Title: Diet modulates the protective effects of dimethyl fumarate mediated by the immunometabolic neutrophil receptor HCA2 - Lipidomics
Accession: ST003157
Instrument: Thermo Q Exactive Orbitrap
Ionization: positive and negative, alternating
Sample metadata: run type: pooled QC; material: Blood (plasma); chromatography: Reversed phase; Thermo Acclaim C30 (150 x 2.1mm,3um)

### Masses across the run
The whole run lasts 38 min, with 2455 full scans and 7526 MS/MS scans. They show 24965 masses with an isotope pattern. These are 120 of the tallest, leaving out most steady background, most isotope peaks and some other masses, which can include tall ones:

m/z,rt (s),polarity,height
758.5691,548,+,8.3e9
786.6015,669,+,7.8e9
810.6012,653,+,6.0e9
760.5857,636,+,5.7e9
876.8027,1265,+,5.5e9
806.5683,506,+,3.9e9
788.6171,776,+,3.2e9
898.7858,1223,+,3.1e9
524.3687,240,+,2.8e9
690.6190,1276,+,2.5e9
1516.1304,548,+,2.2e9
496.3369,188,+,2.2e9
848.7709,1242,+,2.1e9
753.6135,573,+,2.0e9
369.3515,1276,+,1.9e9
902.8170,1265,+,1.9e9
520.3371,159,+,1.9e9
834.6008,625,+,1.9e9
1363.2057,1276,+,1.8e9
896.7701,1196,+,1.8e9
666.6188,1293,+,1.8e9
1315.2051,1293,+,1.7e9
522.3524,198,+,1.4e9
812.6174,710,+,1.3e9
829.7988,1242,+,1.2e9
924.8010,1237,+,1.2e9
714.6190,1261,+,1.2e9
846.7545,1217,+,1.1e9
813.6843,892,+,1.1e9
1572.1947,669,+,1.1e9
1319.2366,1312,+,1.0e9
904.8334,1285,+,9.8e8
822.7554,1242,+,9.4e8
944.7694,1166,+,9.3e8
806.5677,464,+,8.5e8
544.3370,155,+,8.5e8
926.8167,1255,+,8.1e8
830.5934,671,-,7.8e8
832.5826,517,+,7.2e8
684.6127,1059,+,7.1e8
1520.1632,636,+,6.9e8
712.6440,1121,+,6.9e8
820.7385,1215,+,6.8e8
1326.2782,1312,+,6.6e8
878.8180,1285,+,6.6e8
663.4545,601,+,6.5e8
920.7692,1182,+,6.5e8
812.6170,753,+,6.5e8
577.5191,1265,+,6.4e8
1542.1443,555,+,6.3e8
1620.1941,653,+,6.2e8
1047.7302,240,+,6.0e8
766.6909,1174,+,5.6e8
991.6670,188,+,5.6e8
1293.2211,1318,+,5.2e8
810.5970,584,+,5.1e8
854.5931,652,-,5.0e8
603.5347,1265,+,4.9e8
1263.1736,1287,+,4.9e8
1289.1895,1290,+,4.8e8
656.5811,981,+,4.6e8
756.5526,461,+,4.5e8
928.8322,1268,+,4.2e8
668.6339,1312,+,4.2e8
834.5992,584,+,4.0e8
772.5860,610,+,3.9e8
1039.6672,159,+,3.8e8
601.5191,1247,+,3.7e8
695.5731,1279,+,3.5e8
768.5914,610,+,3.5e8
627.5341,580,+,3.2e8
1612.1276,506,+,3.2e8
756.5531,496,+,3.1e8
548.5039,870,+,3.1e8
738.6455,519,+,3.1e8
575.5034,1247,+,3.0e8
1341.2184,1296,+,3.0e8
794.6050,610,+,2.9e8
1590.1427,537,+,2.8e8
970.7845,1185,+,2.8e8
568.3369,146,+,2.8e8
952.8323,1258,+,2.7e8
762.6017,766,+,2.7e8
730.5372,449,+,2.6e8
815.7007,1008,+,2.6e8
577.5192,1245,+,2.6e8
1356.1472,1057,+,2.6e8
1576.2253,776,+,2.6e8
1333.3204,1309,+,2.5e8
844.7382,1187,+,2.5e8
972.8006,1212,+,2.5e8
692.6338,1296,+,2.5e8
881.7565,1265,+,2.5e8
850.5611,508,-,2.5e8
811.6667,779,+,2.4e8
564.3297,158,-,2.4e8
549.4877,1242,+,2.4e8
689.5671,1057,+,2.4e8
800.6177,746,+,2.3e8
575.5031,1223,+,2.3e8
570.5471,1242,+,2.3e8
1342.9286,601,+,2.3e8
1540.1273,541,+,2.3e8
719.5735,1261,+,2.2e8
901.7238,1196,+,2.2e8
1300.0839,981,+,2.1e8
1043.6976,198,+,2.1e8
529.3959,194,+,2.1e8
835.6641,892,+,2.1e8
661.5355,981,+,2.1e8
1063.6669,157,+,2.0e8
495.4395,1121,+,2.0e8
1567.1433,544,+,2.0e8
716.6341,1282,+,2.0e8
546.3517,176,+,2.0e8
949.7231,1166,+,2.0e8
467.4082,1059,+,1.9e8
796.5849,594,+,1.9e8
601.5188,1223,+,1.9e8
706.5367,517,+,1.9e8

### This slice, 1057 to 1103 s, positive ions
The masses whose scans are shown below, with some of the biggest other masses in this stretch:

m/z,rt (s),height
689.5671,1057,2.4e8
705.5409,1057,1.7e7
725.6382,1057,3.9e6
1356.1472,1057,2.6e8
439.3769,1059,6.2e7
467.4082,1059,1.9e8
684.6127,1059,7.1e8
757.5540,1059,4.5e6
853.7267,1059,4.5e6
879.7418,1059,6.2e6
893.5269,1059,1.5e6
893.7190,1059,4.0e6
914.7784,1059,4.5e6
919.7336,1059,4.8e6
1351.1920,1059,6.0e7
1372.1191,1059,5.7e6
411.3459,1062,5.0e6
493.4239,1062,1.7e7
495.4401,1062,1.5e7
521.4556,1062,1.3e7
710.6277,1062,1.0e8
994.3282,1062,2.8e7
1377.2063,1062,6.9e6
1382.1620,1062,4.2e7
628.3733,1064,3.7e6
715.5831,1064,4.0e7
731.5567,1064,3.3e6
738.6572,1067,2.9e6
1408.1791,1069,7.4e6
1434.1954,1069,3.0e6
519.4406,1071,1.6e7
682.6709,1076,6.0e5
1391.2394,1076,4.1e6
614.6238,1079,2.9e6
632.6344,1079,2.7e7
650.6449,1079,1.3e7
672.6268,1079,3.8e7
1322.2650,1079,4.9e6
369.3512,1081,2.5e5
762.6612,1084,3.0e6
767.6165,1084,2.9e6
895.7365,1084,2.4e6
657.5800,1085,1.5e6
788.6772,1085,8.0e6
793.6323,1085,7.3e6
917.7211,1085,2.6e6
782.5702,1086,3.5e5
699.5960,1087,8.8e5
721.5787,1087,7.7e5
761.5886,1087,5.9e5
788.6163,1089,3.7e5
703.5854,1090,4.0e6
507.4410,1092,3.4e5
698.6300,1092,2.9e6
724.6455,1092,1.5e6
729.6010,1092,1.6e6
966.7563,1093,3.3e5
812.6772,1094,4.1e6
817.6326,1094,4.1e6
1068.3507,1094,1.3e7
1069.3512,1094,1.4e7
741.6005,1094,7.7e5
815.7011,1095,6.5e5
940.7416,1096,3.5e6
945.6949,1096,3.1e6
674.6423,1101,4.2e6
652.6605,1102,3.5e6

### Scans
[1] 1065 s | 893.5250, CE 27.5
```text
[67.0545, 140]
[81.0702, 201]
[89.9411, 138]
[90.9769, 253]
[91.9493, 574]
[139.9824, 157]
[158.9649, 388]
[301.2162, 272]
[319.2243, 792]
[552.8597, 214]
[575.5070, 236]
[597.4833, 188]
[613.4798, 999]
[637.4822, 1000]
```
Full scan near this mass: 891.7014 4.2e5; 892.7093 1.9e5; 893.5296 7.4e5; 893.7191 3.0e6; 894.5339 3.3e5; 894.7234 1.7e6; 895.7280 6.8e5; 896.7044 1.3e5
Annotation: Small ions: 81.0702 C6H9+, 67.0545 C5H7+. The spectrum may be mixed.

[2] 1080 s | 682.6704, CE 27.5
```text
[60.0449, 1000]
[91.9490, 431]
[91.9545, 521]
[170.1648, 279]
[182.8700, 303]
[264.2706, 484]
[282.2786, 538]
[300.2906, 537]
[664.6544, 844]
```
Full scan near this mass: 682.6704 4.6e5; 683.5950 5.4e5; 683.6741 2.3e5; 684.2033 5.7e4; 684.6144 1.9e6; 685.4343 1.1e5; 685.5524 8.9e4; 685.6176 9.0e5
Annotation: Lipid Cer 43:0;O3 (C43H87NO4, [M+H]+); chains and positions are not fixed. A better scan would help confirm this. Estimated probability 0.93.

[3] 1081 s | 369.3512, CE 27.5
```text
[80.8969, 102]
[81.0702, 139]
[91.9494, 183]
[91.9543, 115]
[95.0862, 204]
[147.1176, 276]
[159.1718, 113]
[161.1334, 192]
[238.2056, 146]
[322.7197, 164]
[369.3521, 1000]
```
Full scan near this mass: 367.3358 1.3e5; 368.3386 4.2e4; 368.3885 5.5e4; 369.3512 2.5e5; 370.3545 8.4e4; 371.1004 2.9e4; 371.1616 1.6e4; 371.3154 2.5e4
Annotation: The ion is C27H45+. A better scan would help confirm this.

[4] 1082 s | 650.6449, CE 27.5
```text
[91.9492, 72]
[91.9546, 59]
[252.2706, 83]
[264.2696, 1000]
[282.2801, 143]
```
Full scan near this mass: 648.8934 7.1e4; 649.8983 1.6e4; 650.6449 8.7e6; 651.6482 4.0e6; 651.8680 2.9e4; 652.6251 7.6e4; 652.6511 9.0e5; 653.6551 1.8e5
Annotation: Cer 18:1;O2/24:0, C42H83NO3, [M+H]+; ceramide by its class-specific fragments.

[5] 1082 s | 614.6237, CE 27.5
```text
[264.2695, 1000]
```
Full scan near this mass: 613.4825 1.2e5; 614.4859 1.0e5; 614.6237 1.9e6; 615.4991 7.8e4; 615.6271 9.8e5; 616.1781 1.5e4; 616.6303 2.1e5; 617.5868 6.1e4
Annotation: Tentatively the lipid Cer 42:1;O2 (C42H83NO3, [M+H-2H2O]+). A better scan would help confirm this. Estimated probability 0.77.

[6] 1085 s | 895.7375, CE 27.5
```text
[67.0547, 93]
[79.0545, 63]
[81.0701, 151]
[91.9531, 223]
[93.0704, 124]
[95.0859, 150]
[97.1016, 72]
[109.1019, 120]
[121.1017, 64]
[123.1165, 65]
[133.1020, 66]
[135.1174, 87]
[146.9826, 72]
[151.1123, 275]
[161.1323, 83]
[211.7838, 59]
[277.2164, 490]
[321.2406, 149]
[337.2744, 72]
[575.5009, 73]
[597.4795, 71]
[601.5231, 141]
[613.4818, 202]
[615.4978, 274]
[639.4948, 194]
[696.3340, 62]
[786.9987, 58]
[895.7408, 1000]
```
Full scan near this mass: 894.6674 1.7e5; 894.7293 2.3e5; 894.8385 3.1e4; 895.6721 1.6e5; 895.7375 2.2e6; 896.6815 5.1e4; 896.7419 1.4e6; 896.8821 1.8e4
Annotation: Best ion formula, uncertain: C55H100NaO7+.

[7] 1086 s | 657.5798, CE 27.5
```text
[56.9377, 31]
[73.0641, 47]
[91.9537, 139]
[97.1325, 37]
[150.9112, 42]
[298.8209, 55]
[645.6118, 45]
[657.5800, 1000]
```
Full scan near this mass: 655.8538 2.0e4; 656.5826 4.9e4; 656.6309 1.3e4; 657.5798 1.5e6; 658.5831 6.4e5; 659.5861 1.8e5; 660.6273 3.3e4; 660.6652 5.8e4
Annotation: Likely inorganic or metal-containing ion. Estimated probability 0.65.

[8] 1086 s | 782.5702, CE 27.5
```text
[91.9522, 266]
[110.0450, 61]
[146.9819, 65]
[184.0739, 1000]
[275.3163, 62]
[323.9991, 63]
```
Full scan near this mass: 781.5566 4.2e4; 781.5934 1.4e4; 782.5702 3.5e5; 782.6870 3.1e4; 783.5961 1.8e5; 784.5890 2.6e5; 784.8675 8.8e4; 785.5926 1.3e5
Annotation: Likely the lipid PC 36:4 (C44H80NO8P, [M+H]+). Estimated probability 0.81.

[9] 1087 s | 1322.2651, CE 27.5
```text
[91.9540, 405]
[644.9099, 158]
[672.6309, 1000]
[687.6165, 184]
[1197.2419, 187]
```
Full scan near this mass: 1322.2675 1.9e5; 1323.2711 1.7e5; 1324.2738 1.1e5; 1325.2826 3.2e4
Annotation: Appears at about the same time as scan 4, and together they fit one molecule, C42H83NO3, as [M+H]+ there and [2M+Na]+ here. So this ion is probably C84H166N2NaO6+.

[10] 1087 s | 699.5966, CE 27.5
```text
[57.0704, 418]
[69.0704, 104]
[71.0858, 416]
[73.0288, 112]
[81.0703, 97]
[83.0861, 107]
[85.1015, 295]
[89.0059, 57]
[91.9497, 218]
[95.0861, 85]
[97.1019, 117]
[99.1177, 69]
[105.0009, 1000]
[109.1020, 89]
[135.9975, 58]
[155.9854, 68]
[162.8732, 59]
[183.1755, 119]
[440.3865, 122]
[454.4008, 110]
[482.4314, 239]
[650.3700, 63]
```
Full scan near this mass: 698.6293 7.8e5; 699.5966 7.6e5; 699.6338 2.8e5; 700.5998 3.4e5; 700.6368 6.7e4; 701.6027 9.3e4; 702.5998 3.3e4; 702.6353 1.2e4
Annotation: Likely formula C42H82O5S ([M+H]+, ion C42H83O5S+). A better scan would help confirm this. Estimated probability 0.82.

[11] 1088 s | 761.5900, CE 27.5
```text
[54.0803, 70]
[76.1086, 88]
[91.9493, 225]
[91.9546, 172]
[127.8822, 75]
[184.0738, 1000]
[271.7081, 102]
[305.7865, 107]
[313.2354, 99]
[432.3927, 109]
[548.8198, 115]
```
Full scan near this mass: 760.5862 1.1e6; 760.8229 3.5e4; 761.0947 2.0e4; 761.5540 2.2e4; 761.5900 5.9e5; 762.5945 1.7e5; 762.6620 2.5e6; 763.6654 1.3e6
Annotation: Likely the lipid PC 34:1 (C42H82NO8P, [M+H]+). The selected precursor is its M+1 isotope peak. Estimated probability 0.75.

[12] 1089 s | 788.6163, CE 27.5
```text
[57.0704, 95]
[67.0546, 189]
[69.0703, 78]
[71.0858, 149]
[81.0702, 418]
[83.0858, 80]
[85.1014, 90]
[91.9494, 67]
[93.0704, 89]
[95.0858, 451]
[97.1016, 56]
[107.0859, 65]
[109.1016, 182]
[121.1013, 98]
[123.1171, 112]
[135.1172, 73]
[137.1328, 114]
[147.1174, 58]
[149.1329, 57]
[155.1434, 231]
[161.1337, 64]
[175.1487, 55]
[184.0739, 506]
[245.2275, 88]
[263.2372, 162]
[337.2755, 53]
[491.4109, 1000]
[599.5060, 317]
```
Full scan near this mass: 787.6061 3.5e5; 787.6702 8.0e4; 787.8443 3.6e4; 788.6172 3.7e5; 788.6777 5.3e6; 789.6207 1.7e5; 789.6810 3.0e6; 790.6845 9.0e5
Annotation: Best ion formula, uncertain: C44H87NO8P+. Estimated probability 0.77. The spectrum may be mixed.

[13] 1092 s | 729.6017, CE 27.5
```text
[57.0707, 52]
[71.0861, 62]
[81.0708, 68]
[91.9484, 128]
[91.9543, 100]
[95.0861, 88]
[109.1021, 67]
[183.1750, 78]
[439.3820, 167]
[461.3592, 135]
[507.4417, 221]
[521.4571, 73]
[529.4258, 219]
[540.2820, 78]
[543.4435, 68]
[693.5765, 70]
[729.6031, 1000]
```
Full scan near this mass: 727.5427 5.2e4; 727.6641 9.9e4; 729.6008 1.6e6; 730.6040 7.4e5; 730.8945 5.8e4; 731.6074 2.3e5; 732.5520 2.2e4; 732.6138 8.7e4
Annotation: Best ion formula, uncertain: C44H82NaO6+.

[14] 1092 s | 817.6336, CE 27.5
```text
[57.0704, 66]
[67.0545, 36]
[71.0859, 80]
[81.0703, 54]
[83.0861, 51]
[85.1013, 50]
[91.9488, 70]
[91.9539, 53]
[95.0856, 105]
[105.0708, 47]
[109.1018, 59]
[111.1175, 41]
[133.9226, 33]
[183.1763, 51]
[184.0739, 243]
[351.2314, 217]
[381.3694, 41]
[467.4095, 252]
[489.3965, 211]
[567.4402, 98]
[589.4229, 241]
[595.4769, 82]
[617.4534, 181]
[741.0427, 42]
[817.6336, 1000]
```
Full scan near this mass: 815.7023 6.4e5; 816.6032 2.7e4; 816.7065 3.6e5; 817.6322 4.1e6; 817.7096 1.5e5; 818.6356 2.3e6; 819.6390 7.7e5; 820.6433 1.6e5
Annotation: Small ions: 109.1018 C8H13+, 95.0856 C7H11+, 81.0703 C6H9+, 71.0859 C5H11+, 57.0704 C4H9+.

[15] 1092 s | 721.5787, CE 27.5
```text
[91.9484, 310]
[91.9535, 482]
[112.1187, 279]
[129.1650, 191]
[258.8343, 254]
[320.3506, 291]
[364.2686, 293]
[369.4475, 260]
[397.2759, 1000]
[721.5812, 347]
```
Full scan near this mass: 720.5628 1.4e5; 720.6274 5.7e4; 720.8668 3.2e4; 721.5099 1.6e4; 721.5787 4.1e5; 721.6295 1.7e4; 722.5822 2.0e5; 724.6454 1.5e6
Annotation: Comes out with scan 10, and the two masses fit one molecule, C42H82O5S, as [M+H]+ there and [M+Na]+ here. So this ion is probably C42H82NaO5S+.

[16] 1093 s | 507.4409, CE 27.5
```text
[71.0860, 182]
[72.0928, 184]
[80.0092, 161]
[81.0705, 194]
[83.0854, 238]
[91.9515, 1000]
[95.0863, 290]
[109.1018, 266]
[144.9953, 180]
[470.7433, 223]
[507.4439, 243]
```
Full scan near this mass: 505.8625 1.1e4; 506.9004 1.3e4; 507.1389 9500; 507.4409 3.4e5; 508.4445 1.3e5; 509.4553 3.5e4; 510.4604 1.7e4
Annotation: Comes out with scan 13, which has this ion among its fragments, so it may be a piece formed before the scan. Going by this scan only: Small ions: 109.1018 C8H13+, 95.0863 C7H11+, 83.0854 C6H11+, 81.0705 C6H9+, 71.0860 C5H11+.

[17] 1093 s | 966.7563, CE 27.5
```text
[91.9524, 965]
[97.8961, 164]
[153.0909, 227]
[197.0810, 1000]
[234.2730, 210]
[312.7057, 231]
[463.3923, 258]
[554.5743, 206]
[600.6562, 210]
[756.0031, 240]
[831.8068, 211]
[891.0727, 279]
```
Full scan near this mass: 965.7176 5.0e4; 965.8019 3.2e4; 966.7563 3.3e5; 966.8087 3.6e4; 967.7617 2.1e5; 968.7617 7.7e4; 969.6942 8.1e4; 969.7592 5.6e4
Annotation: Best ion formula, uncertain: C63H100NO6+. A better scan would help confirm this. Some main peaks are unassigned, so the spectrum may be mixed.

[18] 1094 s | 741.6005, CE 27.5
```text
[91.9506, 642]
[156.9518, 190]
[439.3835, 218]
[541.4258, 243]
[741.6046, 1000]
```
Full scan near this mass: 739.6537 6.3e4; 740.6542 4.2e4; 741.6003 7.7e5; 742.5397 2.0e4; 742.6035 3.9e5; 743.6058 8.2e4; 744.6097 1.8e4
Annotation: The ion is C45H82NaO6+. A better scan would help confirm this.

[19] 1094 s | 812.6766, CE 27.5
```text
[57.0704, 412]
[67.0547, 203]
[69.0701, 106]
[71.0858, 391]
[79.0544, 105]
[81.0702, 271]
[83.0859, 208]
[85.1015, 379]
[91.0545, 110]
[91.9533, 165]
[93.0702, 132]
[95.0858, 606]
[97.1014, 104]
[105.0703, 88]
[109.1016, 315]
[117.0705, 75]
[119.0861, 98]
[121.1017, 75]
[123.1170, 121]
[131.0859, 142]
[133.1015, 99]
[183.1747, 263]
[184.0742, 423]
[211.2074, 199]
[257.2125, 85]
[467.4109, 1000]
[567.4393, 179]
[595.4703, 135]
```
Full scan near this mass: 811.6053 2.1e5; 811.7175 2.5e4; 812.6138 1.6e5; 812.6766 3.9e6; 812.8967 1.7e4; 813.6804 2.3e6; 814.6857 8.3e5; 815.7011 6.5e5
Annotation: [M+NH4]+ of TG 48:6, C51H86O6 (rule-based lipid annotation).

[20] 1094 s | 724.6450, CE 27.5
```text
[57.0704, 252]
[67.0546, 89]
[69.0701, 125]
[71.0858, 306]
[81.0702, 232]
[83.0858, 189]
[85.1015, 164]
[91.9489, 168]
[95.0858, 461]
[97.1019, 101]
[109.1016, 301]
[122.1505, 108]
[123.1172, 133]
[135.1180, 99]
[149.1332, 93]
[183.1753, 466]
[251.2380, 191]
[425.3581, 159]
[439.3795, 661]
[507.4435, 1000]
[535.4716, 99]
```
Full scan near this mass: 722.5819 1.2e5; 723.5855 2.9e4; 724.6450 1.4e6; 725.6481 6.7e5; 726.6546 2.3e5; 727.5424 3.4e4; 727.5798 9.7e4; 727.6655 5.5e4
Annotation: Lipid: TG 41:1 (C44H82O6, [M+NH4]+).

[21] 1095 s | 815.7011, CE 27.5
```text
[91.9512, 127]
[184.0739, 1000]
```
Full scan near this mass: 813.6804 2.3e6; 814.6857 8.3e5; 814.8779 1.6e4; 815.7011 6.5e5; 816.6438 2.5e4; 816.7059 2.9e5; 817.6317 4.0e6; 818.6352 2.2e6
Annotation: Likely formula C47H95N2O6P ([M+H]+, ion C47H96N2O6P+). Estimated probability 0.83. Likely class: Sphingolipids.

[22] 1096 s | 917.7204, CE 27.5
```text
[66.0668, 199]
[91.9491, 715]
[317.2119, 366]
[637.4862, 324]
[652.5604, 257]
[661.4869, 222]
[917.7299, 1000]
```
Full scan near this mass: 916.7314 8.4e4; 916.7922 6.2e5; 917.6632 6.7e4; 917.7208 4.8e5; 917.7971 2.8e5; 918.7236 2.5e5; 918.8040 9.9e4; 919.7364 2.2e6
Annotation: The ion is C57H98NaO7+. Estimated probability 0.93. Likely class: Glycerolipids. A better scan would help confirm this.

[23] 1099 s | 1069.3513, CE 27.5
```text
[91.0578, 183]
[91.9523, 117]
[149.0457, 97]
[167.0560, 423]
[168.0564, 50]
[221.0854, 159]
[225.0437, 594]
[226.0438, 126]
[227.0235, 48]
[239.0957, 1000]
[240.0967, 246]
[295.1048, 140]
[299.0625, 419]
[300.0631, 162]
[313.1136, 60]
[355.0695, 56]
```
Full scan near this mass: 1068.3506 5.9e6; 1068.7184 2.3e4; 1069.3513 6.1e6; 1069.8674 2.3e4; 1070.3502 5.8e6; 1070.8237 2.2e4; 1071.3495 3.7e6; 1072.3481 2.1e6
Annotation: Likely siloxane background ion. Estimated probability 0.95.

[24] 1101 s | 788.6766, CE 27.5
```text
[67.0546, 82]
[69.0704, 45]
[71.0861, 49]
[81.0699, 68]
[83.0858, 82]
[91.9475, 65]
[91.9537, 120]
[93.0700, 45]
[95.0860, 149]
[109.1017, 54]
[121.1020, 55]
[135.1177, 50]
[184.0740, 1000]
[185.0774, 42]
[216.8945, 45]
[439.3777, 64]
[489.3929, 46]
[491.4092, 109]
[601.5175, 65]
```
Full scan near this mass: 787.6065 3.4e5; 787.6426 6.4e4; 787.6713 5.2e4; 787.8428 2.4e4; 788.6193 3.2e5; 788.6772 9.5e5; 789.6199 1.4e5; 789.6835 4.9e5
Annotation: Small ions: 121.1020 C9H13+, 95.0860 C7H11+, 83.0858 C6H11+, 81.0699 C6H9+, 67.0546 C5H7+.

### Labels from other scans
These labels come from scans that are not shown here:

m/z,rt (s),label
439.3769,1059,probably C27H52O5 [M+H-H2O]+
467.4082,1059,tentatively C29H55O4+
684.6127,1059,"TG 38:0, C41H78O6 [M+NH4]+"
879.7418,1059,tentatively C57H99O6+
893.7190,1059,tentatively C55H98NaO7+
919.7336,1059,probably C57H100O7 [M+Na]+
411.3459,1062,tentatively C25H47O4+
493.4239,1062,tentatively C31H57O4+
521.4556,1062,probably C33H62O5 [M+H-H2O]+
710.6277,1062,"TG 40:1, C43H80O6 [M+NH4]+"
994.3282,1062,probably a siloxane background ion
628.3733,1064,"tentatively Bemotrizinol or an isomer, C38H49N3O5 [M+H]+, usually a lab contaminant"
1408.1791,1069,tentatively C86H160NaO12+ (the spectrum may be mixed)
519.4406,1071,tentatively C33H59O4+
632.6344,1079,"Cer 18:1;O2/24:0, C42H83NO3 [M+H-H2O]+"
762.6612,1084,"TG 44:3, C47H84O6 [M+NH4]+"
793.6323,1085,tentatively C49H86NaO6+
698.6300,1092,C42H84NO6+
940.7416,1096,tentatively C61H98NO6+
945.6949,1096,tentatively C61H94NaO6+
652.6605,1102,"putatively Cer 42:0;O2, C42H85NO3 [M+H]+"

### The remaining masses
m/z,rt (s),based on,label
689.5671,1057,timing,probably [M+Na]+ of the molecule that gives 684.6127 (TG 38:0)
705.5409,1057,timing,probably [M+K]+ of the molecule that gives 684.6127 (TG 38:0)
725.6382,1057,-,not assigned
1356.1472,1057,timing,probably [2M+Na]+ of the molecule that gives 684.6127 (TG 38:0)
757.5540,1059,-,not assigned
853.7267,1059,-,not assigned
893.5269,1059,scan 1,not assigned
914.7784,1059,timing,probably [M+NH4]+ of the molecule that gives 919.7336 (C57H100O7)
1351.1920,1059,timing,probably [2M+NH4]+ of the molecule that gives 684.6127 (TG 38:0)
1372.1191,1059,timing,probably [2M+K]+ of the molecule that gives 684.6127 (TG 38:0)
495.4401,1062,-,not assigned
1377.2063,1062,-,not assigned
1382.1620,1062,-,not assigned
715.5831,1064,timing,probably [M+Na]+ of the molecule that gives 710.6277 (TG 40:1)
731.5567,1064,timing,probably [M+K]+ of the molecule that gives 710.6277 (TG 40:1)
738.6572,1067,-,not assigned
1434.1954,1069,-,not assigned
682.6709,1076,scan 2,"likely Cer 43:0;O3, C43H87NO4 [M+H]+"
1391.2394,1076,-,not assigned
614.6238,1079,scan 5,"tentatively Cer 42:1;O2, C42H83NO3 [M+H-2H2O]+"
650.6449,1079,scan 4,"Cer 18:1;O2/24:0, C42H83NO3 [M+H]+"
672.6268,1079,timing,probably [M+Na]+ of the molecule that gives 650.6449 (Cer 18:1;O2/24:0)
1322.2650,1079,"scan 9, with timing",probably [2M+Na]+ of the molecule that gives 650.6449 (Cer 18:1;O2/24:0)
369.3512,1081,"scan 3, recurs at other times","probably C27H45+ (perhaps background, or a peak's tail)"
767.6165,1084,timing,probably [M+Na]+ of the molecule that gives 762.6612 (TG 44:3)
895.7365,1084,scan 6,tentatively C55H100NaO7+
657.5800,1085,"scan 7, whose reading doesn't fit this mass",not assigned
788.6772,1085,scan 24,not assigned
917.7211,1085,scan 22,probably C57H98NaO7+
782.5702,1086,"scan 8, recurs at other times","likely PC 36:4, C44H80NO8P [M+H]+ (perhaps background, or a peak's tail)"
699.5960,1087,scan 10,probably C42H82O5S [M+H]+
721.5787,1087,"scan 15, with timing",probably [M+Na]+ of the molecule that gives 699.5960 (C42H82O5S)
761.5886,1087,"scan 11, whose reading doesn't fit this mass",not assigned
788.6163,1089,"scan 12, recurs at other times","tentatively C44H87NO8P+ (the spectrum may be mixed) (perhaps background, or a peak's tail)"
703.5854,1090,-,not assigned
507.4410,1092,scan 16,not assigned
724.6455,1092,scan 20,"TG 41:1, C44H82O6 [M+NH4]+"
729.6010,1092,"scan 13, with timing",probably [M+Na]+ of the molecule that gives 724.6455 (TG 41:1)
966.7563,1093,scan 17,tentatively C63H100NO6+ (the spectrum may be mixed)
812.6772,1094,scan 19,"TG 48:6, C51H86O6 [M+NH4]+"
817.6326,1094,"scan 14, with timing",probably [M+Na]+ of the molecule that gives 812.6772 (TG 48:6)
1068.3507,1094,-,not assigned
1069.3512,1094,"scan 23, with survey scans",probably an isotope peak of 1068.3507
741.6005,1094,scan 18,probably C45H82NaO6+
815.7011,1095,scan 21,probably C47H95N2O6P [M+H]+
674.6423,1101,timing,probably [M+Na]+ of the molecule that gives 652.6605 (putatively Cer 42:0;O2)

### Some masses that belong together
- At 1059 s, 6 masses probably come from one molecule, TG 38:0 (C41H78O6): 684.6127 [M+NH4]+, 689.5671 [M+Na]+, 705.5409 [M+K]+, 1356.1472 [2M+Na]+, 1351.1920 [2M+NH4]+ and 1372.1191 [2M+K]+.
- At 1059 s, 2 masses probably come from one molecule, C57H100O7: 919.7336 [M+Na]+ and 914.7784 [M+NH4]+.
- At 1062 s, 3 masses probably come from one molecule, TG 40:1 (C43H80O6): 710.6277 [M+NH4]+, 715.5831 [M+Na]+ and 731.5567 [M+K]+.
- At 1079 s, 3 masses probably come from one molecule, Cer 18:1;O2/24:0 (C42H83NO3): 650.6449 [M+H]+, 672.6268 [M+Na]+ and 1322.2650 [2M+Na]+.
- At 1084 s, 2 masses probably come from one molecule, TG 44:3 (C47H84O6): 762.6612 [M+NH4]+ and 767.6165 [M+Na]+.
- At 1087 s, 2 masses probably come from one molecule, C42H82O5S: 699.5960 [M+H]+ and 721.5787 [M+Na]+.
- At 1092 s, 2 masses probably come from one molecule, TG 41:1 (C44H82O6): 724.6455 [M+NH4]+ and 729.6010 [M+Na]+.
- At 1094 s, 2 masses probably come from one molecule, TG 48:6 (C51H86O6): 812.6772 [M+NH4]+ and 817.6326 [M+Na]+.
- At 1102 s, 2 masses probably come from one molecule, putatively Cer 42:0;O2 (C42H85NO3): 652.6605 [M+H]+ and 674.6423 [M+Na]+.